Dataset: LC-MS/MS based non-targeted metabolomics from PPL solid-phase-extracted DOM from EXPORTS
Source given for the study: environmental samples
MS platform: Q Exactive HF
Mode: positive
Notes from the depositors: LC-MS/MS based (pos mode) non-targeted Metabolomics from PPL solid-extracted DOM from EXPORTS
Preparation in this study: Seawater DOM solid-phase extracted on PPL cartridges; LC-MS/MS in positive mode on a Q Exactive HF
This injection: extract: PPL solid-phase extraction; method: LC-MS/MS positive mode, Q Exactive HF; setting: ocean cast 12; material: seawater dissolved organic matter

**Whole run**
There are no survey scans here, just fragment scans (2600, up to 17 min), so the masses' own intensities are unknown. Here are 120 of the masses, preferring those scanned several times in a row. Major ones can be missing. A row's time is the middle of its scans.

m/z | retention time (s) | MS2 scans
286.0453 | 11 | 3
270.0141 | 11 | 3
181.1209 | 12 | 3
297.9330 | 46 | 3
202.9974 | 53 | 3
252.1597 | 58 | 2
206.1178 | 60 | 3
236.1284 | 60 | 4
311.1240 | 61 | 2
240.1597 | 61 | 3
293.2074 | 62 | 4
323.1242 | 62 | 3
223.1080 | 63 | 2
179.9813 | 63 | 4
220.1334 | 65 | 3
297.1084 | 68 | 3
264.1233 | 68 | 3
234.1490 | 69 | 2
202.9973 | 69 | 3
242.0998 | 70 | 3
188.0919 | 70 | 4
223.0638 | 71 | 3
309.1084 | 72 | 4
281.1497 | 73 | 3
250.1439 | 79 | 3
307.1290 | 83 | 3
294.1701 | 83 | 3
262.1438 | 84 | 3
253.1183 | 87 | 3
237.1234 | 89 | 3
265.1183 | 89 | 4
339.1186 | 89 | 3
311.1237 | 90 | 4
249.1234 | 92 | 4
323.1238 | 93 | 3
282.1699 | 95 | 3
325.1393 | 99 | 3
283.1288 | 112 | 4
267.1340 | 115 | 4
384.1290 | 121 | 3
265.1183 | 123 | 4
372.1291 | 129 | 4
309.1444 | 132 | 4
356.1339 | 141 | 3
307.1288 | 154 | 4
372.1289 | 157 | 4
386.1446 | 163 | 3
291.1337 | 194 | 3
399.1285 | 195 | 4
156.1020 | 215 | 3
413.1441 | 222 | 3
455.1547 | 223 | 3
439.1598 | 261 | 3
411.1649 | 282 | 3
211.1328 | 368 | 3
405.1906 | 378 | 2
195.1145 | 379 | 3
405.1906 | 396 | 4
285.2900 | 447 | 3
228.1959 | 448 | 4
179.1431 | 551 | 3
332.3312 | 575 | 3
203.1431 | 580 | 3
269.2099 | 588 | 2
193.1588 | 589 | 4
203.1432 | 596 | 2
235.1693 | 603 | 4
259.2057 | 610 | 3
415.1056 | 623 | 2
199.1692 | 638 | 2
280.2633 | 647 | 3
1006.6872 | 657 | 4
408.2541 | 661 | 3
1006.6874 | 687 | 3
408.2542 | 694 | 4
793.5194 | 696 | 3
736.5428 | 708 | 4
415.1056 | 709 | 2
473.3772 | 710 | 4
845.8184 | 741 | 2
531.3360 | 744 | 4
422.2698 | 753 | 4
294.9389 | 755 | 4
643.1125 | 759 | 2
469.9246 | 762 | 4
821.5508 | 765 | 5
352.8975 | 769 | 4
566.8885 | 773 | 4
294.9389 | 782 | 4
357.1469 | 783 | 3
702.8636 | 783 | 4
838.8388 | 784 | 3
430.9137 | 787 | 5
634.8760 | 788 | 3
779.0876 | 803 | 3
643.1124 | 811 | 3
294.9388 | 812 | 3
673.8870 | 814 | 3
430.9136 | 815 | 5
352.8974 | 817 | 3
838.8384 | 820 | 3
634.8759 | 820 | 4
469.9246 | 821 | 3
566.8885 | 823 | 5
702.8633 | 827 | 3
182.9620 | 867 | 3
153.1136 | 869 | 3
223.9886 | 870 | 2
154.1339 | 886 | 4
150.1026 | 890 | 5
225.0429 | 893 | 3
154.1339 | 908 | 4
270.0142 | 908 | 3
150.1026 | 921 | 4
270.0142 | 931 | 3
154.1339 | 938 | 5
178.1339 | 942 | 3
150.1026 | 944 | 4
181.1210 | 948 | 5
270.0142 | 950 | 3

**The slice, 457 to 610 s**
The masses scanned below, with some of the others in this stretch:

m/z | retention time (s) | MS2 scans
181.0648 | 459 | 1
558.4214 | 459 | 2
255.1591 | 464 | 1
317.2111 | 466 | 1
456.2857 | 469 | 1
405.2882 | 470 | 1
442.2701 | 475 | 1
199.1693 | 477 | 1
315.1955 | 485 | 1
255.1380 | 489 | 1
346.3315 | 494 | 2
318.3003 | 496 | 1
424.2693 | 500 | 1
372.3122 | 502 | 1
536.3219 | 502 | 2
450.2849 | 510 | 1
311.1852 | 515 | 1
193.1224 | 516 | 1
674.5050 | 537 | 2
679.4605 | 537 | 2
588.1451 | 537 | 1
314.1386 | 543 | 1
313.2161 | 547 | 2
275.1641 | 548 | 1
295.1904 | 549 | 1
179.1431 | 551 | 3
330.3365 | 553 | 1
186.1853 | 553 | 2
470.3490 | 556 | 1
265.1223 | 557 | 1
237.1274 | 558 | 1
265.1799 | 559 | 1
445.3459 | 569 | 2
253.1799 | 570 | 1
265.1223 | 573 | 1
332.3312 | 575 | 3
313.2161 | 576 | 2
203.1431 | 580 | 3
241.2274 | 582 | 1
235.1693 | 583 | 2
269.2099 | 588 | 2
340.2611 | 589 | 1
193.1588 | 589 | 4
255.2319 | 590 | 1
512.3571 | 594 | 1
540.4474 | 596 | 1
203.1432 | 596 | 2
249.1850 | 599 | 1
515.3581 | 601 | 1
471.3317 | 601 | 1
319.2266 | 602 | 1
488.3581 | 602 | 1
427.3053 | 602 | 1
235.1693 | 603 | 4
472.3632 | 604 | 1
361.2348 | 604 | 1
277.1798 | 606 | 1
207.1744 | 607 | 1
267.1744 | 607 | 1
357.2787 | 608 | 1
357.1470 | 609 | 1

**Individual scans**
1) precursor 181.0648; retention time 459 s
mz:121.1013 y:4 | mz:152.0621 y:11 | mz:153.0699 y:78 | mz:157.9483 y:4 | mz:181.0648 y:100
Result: The ion is C13H9O+.
Peak formulas, by exact mass:
m/z 181.0648 precursor
m/z 153.0699 C12H9+ (CO lost)
m/z 152.0621 C12H8+•

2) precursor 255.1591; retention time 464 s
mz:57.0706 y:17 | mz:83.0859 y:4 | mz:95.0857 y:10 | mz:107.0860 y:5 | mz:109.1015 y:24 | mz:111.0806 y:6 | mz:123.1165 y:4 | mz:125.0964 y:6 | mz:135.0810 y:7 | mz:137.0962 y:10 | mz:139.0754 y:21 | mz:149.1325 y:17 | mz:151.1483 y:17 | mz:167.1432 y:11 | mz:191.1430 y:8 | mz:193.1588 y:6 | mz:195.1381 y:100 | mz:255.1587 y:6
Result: Likely formula C14H22O4 ([M+H]+, ion C14H23O4+).
Peak formulas, by exact mass:
m/z 255.1587 precursor
m/z 195.1381 C12H19O2+ (C2H4O2 lost)
m/z 193.1588 C13H21O+ (CH2O3 lost)
m/z 191.1430 C13H19O+ (CH2O2 + H2O lost)
m/z 167.1432 C11H19O+ (C3H4O3 lost)
m/z 151.1483 C11H19+
m/z 149.1325 C11H17+
m/z 139.0754 C8H11O2+
m/z 137.0962 C9H13O+
m/z 135.0810 C9H11O+
m/z 125.0964 C8H13O+
m/z 123.1165 C9H15+
m/z 111.0806 C7H11O+
m/z 109.1015 C8H13+
m/z 107.0860 C8H11+
m/z 95.0857 C7H11+
m/z 83.0859 C6H11+
m/z 57.0706 C4H9+

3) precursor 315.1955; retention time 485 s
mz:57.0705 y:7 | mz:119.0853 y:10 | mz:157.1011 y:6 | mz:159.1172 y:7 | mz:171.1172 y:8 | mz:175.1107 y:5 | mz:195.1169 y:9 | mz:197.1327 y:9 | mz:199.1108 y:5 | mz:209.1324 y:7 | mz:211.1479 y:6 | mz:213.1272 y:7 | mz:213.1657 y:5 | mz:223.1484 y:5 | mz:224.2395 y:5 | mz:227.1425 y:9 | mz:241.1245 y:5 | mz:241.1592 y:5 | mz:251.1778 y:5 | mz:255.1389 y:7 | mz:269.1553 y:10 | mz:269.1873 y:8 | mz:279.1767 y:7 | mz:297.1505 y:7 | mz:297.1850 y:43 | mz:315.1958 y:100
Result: The ion is C20H27O3+.
Peak formulas, by exact mass:
m/z 315.1958 precursor
m/z 297.1850 C20H25O2+ (H2O lost)
m/z 269.1553 C18H21O2+ (C2H6O lost)
m/z 255.1389 C17H19O2+ (C3H8O lost)
m/z 241.1592 C17H21O+ (C3H6O2 lost)
m/z 223.1484 C17H19+ (C3H8O3 lost)
m/z 213.1272 C15H17O+
m/z 211.1479 C16H19+
m/z 209.1324 C16H17+
m/z 197.1327 C15H17+
m/z 195.1169 C15H15+
m/z 171.1172 C13H15+
m/z 159.1172 C12H15+
m/z 157.1011 C12H13+
m/z 119.0853 C9H11+
m/z 57.0705 C4H9+

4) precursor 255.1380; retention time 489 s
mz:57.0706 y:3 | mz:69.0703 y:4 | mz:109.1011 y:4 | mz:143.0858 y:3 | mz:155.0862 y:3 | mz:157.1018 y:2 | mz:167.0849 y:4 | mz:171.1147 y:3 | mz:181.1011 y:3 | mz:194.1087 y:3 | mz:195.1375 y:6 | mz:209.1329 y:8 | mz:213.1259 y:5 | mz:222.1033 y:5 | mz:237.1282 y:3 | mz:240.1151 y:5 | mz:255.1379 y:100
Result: The ion is C17H19O2+.
Peak formulas, by exact mass:
m/z 255.1379 precursor
m/z 240.1151 C16H16O2+•
m/z 237.1282 C17H17O+ (H2O lost)
m/z 209.1329 C16H17+ (CH2O2 lost)
m/z 194.1087 C15H14+•
m/z 181.1011 C14H13+ (C3H6O2 lost)
m/z 157.1018 C12H13+ (C5H6O2 lost)
m/z 155.0862 C12H11+
m/z 143.0858 C11H11+
m/z 109.1011 C8H13+
m/z 69.0703 C5H9+
m/z 57.0706 C4H9+

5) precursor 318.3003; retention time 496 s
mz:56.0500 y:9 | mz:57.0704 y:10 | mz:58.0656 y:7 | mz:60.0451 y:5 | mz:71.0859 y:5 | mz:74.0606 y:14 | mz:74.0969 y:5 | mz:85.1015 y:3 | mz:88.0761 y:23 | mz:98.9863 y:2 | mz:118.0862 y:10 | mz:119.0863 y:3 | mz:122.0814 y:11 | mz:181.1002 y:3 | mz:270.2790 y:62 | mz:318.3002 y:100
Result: Tentatively N,N-bis(2-hydroxyethyl)tetradecan-1-amine oxide, CCCCCCCCCCCCCC[N+]([O-])(CCO)CCO or a related isomer (C18H39NO3, [M+H]+). Likely class: Organonitrogen compounds.
Peak formulas, by exact mass:
m/z 318.3002 precursor
m/z 270.2790 C17H36NO+ (CH4O2 lost)
m/z 122.0814 C4H12NO3+
m/z 119.0863 C9H11+
m/z 118.0862 C5H12NO2+
m/z 88.0761 C4H10NO+
m/z 85.1015 C6H13+
m/z 74.0969 C4H12N+
m/z 74.0606 C3H8NO+
m/z 71.0859 C5H11+
m/z 60.0451 C2H6NO+
m/z 58.0656 C3H8N+
m/z 57.0704 C4H9+
m/z 56.0500 C3H6N+

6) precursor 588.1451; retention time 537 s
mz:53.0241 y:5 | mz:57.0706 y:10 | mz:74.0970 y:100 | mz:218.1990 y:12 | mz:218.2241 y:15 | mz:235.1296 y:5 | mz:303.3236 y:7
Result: Fragments with one fitting formula: 74.0970 C4H12N+, 57.0706 C4H9+.

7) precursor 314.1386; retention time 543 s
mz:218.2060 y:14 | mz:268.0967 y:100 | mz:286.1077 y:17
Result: Coumarin 314, CCOC(=O)c1cc2cc3c4c(c2oc1=O)CCCN4CCC3; C18H19NO4, [M+H]+. No standard was run.
Ranked candidates for C18H19NO4 [M+H]+:
0.98 Coumarin 314, CCOC(=O)c1cc2cc3c4c(c2oc1=O)CCCN4CCC3
0.02 something else
Peak formulas, by exact mass:
m/z 286.1077 C16H16NO4+ (C2H4 lost)
m/z 268.0967 C16H14NO3+ (C2H6O lost)

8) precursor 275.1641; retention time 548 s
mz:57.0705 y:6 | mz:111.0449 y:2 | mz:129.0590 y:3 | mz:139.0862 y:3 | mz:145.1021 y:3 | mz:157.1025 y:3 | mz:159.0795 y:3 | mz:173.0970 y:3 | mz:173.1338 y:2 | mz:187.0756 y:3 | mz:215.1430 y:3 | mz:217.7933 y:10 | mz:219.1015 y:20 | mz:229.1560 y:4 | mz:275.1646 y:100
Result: The ion is C17H23O3+.
Peak formulas, by exact mass:
m/z 275.1646 precursor
m/z 219.1015 C13H15O3+ (C4H8 lost)
m/z 215.1430 C15H19O+ (C2H4O2 lost)
m/z 187.0756 C12H11O2+ (C5H12O lost)
m/z 173.1338 C13H17+
m/z 173.0970 C12H13O+
m/z 157.1025 C12H13+
m/z 145.1021 C11H13+
m/z 111.0449 C6H7O2+
m/z 57.0705 C4H9+

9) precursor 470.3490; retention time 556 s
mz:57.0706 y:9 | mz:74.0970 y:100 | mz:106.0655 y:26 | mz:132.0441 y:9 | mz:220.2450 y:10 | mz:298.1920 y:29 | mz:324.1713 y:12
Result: Fragments with one fitting formula: 106.0655 C7H8N+, 74.0970 C4H12N+.

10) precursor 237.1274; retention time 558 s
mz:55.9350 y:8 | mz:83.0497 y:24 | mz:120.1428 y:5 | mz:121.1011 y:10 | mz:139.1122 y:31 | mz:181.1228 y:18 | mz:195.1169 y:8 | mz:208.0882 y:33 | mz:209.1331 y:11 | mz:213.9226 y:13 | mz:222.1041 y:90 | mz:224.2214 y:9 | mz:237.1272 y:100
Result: Best ion formula, uncertain: C17H17O+.
Peak formulas, by exact mass:
m/z 237.1272 precursor
m/z 222.1041 C16H14O+•
m/z 209.1331 C16H17+ (CO lost)
m/z 208.0882 C15H12O+•
m/z 195.1169 C15H15+ (C2H2O lost)
m/z 121.1011 C9H13+
m/z 83.0497 C5H7O+

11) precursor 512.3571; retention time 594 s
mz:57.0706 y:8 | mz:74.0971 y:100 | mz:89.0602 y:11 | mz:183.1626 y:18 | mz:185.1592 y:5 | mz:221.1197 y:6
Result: Fragments with one fitting formula: 89.0602 C4H9O2+, 74.0971 C4H12N+, 57.0706 C4H9+. Tentative formulas, best first: C28H50NO7+ 0.15.

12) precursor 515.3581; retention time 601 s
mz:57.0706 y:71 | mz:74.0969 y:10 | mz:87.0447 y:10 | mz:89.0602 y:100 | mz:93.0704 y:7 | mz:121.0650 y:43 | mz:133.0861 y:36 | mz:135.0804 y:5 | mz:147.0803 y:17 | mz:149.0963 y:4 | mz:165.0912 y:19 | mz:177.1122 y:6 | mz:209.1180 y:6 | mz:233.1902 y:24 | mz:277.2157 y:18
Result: Likely CC(C)(C)CC(C)(C)c1ccc(OCCOCCOCCOCCOCCOCCOCCO)cc1 (C28H50O8, [M+H]+). Likely class: Benzene and substituted derivatives.
Ranked candidates for C28H50O8 [M+H]+:
0.72 CC(C)(C)CC(C)(C)c1ccc(OCCOCCOCCOCCOCCOCCOCCO)cc1
0.28 something else
Peak formulas, by exact mass:
m/z 233.1902 C16H25O+ from *CCOc1ccc(C(C)(C)CC(C)(C)C)cc1
m/z 209.1180 C12H17O3+
m/z 165.0912 C10H13O2+
m/z 149.0963 C10H13O+
m/z 147.0803 C10H11O+
m/z 135.0804 C9H11O+
m/z 121.0650 C8H9O+
m/z 93.0704 C7H9+
m/z 87.0447 C4H7O2+
m/z 57.0706 C4H9+ from *C(C)(C)C

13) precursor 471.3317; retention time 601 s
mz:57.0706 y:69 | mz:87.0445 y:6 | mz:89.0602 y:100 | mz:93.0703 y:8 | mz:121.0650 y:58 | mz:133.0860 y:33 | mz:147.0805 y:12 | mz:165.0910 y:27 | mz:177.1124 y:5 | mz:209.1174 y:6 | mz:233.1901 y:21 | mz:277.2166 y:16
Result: Likely CC(C)(C)CC(C)(C)c1ccc(OCCOCCOCCOCCOCCOCCO)cc1 (C26H46O7, [M+H]+). Likely class: Benzene and substituted derivatives.
Ranked candidates for C26H46O7 [M+H]+:
0.77 CC(C)(C)CC(C)(C)c1ccc(OCCOCCOCCOCCOCCOCCO)cc1
0.23 something else
Peak formulas, by exact mass:
m/z 277.2166 C18H29O2+ from *CCOCCOc1ccc(C(C)(C)CC(C)(C)C)cc1
m/z 233.1901 C16H25O+ from *CCOc1ccc(C(C)(C)CC(C)(C)C)cc1
m/z 209.1174 C12H17O3+
m/z 165.0910 C10H13O2+
m/z 147.0805 C10H11O+
m/z 121.0650 C8H9O+
m/z 93.0703 C7H9+
m/z 87.0445 C4H7O2+
m/z 57.0706 C4H9+ from *C(C)(C)C

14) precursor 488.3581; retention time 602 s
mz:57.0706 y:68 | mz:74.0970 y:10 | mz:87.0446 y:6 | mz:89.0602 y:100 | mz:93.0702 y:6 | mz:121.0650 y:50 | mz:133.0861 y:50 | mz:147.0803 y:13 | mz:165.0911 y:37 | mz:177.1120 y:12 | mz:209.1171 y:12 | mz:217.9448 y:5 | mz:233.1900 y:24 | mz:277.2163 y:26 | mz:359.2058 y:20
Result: Elutes with scan 13, and the two masses fit one molecule, C26H46O7, as [M+H]+ there and [M+NH4]+ here. Likely CC(C)(C)CC(C)(C)c1ccc(OCCOCCOCCOCCOCCOCCO)cc1 (C26H46O7, [M+NH4]+). Likely class: Benzene and substituted derivatives.
Ranked candidates for C26H46O7 [M+NH4]+:
0.78 CC(C)(C)CC(C)(C)c1ccc(OCCOCCOCCOCCOCCOCCO)cc1
0.22 something else
Peak formulas, by exact mass:
m/z 233.1900 C16H25O+ from *CCOc1ccc(C(C)(C)CC(C)(C)C)cc1
m/z 209.1171 C12H17O3+
m/z 165.0911 C10H13O2+
m/z 147.0803 C10H11O+
m/z 121.0650 C8H9O+
m/z 93.0702 C7H9+
m/z 87.0446 C4H7O2+
m/z 57.0706 C4H9+ from *C(C)(C)C

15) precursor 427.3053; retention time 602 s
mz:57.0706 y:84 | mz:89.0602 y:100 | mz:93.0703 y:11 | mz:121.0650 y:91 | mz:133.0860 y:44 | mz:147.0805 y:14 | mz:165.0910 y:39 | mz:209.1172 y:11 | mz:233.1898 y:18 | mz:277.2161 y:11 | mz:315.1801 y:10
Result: [M+H]+ of C24H42O6; best candidate, uncertain: CC(C)(C)CC(C)(C)c1ccc(OCCOCCOCCOCCOCCO)cc1. Likely class: Benzene and substituted derivatives.
Ranked candidates for C24H42O6 [M+H]+:
0.69 CC(C)(C)CC(C)(C)c1ccc(OCCOCCOCCOCCOCCO)cc1
0.31 something else
Peak formulas, by exact mass:
m/z 315.1801 C16H27O6+
m/z 277.2161 C18H29O2+
m/z 233.1898 C16H25O+
m/z 209.1172 C12H17O3+
m/z 165.0910 C10H13O2+
m/z 147.0805 C10H11O+
m/z 121.0650 C8H9O+
m/z 93.0703 C7H9+
m/z 57.0706 C4H9+

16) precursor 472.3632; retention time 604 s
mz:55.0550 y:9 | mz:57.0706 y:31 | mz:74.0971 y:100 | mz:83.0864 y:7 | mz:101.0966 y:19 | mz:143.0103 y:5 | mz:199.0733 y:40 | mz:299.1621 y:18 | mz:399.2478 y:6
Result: Fragments with one fitting formula: 101.0966 C6H13O+, 74.0971 C4H12N+, 57.0706 C4H9+.

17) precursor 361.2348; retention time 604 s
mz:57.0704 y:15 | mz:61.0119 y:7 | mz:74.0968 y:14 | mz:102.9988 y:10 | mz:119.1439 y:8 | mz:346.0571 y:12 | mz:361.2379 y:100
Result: The ion is C20H34NaO4+. This ion alone may not settle the call.

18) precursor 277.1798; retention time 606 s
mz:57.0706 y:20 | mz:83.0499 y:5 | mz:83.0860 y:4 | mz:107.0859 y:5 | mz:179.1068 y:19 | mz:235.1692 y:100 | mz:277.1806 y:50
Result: Likely formula C17H24O3 ([M+H]+, ion C17H25O3+).
Ranked candidates for C17H24O3 [M+H]+:
0.37 (2,6-ditert-butyl-4-formylphenyl) acetate, CC(=O)Oc1c(C(C)(C)C)cc(C=O)cc1C(C)(C)C
0.05 (2,4-ditert-butyl-6-formylphenyl) acetate, CC(=O)Oc1c(C=O)cc(C(C)(C)C)cc1C(C)(C)C
0.03 (3,6-ditert-butyl-2-formylphenyl) acetate, CC(=O)Oc1c(C(C)(C)C)ccc(C(C)(C)C)c1C=O
0.03 CC(=O)OC=C1C=C(C(C)(C)C)C(=O)C(C(C)(C)C)=C1
0.52 something else
Peak formulas, by exact mass:
m/z 277.1806 precursor
m/z 235.1692 C15H23O2+ (C2H2O lost)
m/z 179.1068 C11H15O2+ (C6H10O lost)
m/z 107.0859 C8H11+
m/z 83.0860 C6H11+
m/z 83.0499 C5H7O+
m/z 57.0706 C4H9+

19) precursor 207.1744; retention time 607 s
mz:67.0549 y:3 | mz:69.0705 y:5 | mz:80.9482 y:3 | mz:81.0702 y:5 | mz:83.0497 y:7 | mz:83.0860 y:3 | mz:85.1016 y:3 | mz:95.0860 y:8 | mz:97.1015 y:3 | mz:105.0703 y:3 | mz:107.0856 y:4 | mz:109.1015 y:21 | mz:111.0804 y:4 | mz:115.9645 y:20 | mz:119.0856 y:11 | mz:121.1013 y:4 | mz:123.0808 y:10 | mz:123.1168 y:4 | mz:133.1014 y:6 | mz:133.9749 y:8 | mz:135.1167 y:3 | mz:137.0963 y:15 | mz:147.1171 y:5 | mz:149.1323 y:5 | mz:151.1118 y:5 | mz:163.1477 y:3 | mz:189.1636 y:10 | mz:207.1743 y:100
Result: Likely formula C14H22O ([M+H]+, ion C14H23O+).
Peak formulas, by exact mass:
m/z 207.1743 precursor
m/z 189.1636 C14H21+ (H2O lost)
m/z 163.1477 C12H19+ (C2H4O lost)
m/z 151.1118 C10H15O+ (C4H8 lost)
m/z 149.1323 C11H17+ (C3H6O lost)
m/z 147.1171 C11H15+ (C3H8O lost)
m/z 137.0963 C9H13O+ (C5H10 lost)
m/z 135.1167 C10H15+ (C4H8O lost)
m/z 133.1014 C10H13+ (C4H10O lost)
m/z 123.1168 C9H15+ (C5H8O lost)
m/z 123.0808 C8H11O+ (C6H12 lost)
m/z 121.1013 C9H13+ (C5H10O lost)
m/z 119.0856 C9H11+ (C5H12O lost)
m/z 111.0804 C7H11O+ (C7H12 lost)
m/z 109.1015 C8H13+ (C6H10O lost)
m/z 107.0856 C8H11+
m/z 105.0703 C8H9+
m/z 97.1015 C7H13+
m/z 95.0860 C7H11+
m/z 85.1016 C6H13+
m/z 83.0860 C6H11+
m/z 83.0497 C5H7O+
m/z 81.0702 C6H9+
m/z 69.0705 C5H9+
m/z 67.0549 C5H7+

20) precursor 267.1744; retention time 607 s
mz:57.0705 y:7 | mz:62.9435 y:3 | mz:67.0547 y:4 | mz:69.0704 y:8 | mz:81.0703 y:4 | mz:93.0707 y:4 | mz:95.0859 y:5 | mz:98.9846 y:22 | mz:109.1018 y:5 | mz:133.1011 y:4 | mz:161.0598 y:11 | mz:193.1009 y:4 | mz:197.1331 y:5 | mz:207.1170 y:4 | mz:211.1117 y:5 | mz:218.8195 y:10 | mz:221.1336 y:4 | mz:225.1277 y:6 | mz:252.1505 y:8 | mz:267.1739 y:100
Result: Best ion formula, uncertain: C19H23O+. This ion alone may not settle the call.
Peak formulas, by exact mass:
m/z 267.1739 precursor
m/z 225.1277 C16H17O+ (C3H6 lost)
m/z 221.1336 C17H17+ (C2H6O lost)
m/z 211.1117 C15H15O+ (C4H8 lost)
m/z 207.1170 C16H15+ (C3H8O lost)
m/z 197.1331 C15H17+ (C4H6O lost)
m/z 193.1009 C15H13+ (C4H10O lost)
m/z 133.1011 C10H13+
m/z 109.1018 C8H13+
m/z 95.0859 C7H11+
m/z 93.0707 C7H9+
m/z 81.0703 C6H9+
m/z 69.0704 C5H9+
m/z 67.0547 C5H7+
m/z 57.0705 C4H9+

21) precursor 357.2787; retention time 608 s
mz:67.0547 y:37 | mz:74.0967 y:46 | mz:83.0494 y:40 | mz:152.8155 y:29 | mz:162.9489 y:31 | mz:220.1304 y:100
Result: Best ion formula, uncertain: C24H37O2+. A better scan would help confirm this.

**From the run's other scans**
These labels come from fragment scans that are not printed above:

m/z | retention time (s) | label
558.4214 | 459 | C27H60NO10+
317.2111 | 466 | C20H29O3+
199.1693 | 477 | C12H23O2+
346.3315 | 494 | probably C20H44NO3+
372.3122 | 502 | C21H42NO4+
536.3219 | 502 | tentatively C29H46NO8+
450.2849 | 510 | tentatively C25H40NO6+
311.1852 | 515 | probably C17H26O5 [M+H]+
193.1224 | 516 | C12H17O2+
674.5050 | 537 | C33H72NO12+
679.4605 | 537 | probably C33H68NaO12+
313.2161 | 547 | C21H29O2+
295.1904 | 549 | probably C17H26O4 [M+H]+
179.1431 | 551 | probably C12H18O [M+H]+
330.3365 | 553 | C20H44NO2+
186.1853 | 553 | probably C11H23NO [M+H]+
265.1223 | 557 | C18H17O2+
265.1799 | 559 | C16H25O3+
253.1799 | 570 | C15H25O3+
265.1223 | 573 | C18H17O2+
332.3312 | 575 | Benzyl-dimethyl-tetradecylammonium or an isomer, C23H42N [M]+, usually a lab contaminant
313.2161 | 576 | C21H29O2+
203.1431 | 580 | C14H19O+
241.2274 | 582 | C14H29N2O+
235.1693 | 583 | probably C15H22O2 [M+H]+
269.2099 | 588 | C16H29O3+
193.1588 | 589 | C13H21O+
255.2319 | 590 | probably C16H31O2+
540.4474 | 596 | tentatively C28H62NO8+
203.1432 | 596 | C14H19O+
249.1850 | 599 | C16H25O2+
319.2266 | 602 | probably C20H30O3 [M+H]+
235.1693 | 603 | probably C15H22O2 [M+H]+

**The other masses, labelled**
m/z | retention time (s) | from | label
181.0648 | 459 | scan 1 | C13H9O+
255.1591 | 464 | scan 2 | probably C14H22O4 [M+H]+
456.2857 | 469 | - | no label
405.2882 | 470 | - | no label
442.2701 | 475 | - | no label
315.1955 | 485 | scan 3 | C20H27O3+
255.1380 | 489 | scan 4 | C17H19O2+
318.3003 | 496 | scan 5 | tentatively N,N-bis(2-hydroxyethyl)tetradecan-1-amine oxide or an isomer, C18H39NO3 [M+H]+, usually a lab contaminant
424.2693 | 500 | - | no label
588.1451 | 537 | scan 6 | no label
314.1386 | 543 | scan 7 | Coumarin 314, C18H19NO4 [M+H]+, usually a lab contaminant
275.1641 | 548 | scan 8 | C17H23O3+
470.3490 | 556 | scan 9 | no label
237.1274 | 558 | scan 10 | tentatively C17H17O+
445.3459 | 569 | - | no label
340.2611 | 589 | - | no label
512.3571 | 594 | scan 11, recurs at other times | no label (perhaps background, or a peak's tail)
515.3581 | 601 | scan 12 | likely CC(C)(C)CC(C)(C)c1ccc(OCCOCCOCCOCCOCCOCCOCCO)cc1, C28H50O8 [M+H]+, usually a lab contaminant
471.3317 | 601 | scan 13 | likely CC(C)(C)CC(C)(C)c1ccc(OCCOCCOCCOCCOCCOCCO)cc1, C26H46O7 [M+H]+, usually a lab contaminant
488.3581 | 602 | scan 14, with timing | probably [M+NH4]+ of the molecule that gives 471.3317 (C26H46O7), usually a lab contaminant
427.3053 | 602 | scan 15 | tentatively CC(C)(C)CC(C)(C)c1ccc(OCCOCCOCCOCCOCCO)cc1, C24H42O6 [M+H]+, usually a lab contaminant
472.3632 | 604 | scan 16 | no label
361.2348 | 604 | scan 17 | probably C20H34NaO4+
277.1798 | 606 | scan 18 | probably C17H24O3 [M+H]+
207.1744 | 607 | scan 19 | probably C14H22O [M+H]+
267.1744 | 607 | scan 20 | tentatively C19H23O+
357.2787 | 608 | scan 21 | tentatively C24H37O2+
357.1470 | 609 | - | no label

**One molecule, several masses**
- At 601 s, 2 masses probably come from one molecule, likely CC(C)(C)CC(C)(C)c1ccc(OCCOCCOCCOCCOCCOCCO)cc1 (C26H46O7), usually a lab contaminant: 471.3317 [M+H]+ and 488.3581 [M+NH4]+.